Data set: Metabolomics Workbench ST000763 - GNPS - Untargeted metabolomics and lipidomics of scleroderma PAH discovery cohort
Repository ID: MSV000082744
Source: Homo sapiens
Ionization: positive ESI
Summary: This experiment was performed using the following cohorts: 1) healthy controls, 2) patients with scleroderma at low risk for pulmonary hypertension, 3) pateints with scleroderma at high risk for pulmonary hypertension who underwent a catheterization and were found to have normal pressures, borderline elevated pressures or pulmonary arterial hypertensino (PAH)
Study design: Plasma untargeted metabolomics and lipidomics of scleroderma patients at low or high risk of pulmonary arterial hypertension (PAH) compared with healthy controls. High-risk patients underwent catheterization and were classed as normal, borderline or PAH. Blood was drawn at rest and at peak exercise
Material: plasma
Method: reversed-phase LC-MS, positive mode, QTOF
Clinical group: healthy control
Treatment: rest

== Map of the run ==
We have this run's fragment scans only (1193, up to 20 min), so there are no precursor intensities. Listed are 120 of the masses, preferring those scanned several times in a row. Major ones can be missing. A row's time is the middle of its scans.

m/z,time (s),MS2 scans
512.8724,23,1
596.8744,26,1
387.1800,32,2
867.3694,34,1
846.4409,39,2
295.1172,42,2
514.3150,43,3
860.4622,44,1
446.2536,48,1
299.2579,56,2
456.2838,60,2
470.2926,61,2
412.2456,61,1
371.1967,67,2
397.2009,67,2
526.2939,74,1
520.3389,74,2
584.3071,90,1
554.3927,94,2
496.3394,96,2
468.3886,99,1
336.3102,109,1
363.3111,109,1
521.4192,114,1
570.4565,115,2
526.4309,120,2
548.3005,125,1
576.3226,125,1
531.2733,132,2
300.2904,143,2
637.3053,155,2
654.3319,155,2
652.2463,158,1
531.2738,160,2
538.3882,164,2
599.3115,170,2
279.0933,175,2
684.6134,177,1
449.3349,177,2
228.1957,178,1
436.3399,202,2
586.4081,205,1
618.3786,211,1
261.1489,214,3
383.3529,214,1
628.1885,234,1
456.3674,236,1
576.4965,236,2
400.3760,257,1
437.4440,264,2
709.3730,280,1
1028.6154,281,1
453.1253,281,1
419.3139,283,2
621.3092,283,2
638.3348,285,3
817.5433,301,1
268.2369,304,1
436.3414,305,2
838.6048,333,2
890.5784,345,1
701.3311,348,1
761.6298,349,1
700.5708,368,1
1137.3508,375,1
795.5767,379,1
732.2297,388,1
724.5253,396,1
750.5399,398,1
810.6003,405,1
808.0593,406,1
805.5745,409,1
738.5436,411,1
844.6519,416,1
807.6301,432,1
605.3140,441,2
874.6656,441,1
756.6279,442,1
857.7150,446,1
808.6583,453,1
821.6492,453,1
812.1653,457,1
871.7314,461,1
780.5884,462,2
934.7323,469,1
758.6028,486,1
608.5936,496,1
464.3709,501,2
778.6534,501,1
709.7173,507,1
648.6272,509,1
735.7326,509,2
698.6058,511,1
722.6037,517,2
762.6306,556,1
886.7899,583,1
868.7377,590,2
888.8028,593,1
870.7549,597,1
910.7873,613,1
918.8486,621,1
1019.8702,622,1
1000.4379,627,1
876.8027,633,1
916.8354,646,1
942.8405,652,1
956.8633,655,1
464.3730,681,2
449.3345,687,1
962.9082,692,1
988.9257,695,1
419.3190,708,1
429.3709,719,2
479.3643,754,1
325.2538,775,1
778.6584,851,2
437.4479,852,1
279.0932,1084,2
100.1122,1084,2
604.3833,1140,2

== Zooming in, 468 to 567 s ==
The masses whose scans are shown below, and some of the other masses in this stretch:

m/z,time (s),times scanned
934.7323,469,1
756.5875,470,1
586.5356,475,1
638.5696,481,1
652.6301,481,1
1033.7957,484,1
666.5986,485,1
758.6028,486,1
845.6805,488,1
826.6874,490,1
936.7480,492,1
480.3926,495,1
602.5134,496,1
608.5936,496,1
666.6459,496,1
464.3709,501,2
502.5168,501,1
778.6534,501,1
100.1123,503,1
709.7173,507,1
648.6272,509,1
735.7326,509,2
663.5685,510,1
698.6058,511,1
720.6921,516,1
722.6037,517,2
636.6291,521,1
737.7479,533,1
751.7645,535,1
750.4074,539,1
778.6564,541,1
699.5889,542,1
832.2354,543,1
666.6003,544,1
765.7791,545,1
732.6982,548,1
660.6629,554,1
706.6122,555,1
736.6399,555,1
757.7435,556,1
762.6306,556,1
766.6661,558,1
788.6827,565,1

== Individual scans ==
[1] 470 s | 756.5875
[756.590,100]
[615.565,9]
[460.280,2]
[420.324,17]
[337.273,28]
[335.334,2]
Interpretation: Ion C43H83NO7P+, likely [M+H]+ of C43H82NO7P; structure open. (p = 0.99). Class: Glycerophospholipids.
Peaks:
335.334 C23H43O+
337.273 C21H37O3+
420.324 C22H47NO4P+
460.280 C23H43NO6P+
756.590 C43H83NO7P+ (precursor)

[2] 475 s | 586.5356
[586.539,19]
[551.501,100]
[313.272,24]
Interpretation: Ion C35H72NO5+, likely [M+NH4]+ of C35H68O5; structure open. (p = 0.99).
Peaks:
313.272 C19H37O3+
551.501 C35H67O4+ (loss of H2O + NH3)
586.539 C35H72NO5+ (precursor)

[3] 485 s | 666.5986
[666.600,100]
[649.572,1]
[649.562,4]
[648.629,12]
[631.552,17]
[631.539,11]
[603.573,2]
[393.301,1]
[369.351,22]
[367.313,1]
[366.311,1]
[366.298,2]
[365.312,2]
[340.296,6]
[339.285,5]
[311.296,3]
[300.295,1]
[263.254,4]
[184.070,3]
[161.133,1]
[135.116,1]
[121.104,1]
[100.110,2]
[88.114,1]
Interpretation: Ion formula probably C41H80NO5+. This scan alone may not settle the call.

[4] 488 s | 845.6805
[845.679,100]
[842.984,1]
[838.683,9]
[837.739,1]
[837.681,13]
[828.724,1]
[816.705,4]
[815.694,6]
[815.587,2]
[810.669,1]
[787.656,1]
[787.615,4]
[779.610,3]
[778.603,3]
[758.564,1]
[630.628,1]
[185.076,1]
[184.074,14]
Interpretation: Ion formula probably C48H95NO8P+. What was isolated is the M+1 isotope of that ion.

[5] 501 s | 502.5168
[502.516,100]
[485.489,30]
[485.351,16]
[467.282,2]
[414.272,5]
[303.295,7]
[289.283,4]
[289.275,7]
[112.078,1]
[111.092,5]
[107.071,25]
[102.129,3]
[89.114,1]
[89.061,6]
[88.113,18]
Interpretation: Ion formula probably C31H68NO3+. (p = 0.62).
Peaks:
107.071 C4H11O3+
289.275 C17H37O3+
485.489 C31H65O3+ (loss of NH3)
502.516 C31H68NO3+ (precursor)

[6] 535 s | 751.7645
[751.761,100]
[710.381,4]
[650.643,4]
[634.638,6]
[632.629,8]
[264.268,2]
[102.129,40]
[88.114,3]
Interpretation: Tentative formulas, best first: C48H99N2O3+ 0.23. Small ions: 102.129 C6H16N+.

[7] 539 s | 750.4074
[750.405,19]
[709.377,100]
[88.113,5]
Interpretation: Tentative formulas, best first: C39H60NO13+ 0.08. Small ions: 88.113 C5H14N+.

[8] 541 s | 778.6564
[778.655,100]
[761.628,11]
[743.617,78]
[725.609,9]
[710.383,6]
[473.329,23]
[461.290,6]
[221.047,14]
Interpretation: Losses from the precursor: NH3 to 761.628, H2O + NH3 to 743.617.

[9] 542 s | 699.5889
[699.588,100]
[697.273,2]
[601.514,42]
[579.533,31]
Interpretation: Reads as inorganic or metal-containing ion. (p = 0.80)

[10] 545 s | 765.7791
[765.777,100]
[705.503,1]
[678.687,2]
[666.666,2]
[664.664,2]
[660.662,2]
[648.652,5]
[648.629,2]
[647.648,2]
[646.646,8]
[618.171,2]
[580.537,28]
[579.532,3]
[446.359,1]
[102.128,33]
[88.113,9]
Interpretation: Small ions: 102.128 C6H16N+, 88.113 C5H14N+.

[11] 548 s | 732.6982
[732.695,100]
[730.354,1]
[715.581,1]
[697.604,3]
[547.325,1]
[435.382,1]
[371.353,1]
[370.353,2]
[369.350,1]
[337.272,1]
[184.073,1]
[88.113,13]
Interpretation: Tentative formulas, best first: C46H90N3O3+ 0.40. Small ions: 88.113 C5H14N+.

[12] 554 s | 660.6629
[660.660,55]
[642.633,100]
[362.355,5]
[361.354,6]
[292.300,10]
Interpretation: Probably Cer 44:1;O2, C44H87NO3, as [M+H-H2O]+. (p = 0.75).
Peaks:
292.300 C20H38N+
660.660 C44H86NO2+ (precursor)

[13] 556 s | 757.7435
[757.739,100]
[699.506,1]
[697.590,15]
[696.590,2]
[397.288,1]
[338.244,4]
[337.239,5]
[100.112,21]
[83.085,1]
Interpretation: Small ions: 100.112 C6H14N+, 83.085 C6H11+.

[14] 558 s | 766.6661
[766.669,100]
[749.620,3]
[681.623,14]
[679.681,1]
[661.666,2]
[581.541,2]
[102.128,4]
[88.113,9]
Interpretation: Small ions: 102.128 C6H16N+, 88.113 C5H14N+.

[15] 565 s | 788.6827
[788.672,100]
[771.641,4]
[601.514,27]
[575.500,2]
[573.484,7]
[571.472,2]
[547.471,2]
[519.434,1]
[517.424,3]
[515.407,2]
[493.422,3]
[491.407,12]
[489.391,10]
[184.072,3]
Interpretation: Composition C49H90NO6+; not identified further. (p = 1.00).
Peaks:
489.391 C31H53O4+
491.407 C31H55O4+
493.422 C31H57O4+
515.407 C33H55O4+
517.424 C33H57O4+
547.471 C35H63O4+
571.472 C37H63O4+
573.484 C37H65O4+
575.500 C37H67O4+
788.672 C49H90NO6+ (precursor)

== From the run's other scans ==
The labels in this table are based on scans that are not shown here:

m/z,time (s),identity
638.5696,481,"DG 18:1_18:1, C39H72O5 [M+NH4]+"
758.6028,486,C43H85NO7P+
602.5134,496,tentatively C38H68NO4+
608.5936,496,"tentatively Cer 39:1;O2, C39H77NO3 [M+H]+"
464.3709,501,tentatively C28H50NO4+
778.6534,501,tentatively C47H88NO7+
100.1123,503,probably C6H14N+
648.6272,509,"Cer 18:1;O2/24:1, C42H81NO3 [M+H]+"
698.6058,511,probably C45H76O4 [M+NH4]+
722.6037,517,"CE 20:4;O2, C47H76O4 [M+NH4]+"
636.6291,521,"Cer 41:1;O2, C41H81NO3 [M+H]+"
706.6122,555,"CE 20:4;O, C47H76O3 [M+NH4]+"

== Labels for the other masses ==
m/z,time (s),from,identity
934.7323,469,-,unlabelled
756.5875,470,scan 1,probably C43H82NO7P [M+H]+
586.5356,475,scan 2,probably C35H68O5 [M+NH4]+
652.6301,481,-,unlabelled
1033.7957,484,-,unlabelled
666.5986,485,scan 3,tentatively C41H80NO5+
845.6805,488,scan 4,perhaps an isotope peak of C48H95NO8P+
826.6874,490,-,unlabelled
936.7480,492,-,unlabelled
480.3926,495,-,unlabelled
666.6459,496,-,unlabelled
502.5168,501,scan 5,tentatively C31H68NO3+
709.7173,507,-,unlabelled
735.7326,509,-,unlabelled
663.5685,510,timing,probably [M+H-H2O]+ of the molecule that gives 698.6058 (C45H76O4)
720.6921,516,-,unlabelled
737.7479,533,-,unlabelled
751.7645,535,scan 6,unlabelled
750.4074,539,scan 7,unlabelled
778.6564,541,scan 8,unlabelled
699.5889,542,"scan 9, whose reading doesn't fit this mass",unlabelled
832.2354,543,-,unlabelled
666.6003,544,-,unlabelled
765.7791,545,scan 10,unlabelled
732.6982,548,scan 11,unlabelled
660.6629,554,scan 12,"likely Cer 44:1;O2, C44H87NO3 [M+H-H2O]+"
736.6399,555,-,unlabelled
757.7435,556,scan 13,unlabelled
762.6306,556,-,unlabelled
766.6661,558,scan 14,unlabelled
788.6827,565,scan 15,C49H90NO6+

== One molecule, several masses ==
- At 511 s, 2 masses probably come from one molecule, C45H76O4: 698.6058 [M+NH4]+ and 663.5685 [M+H-H2O]+.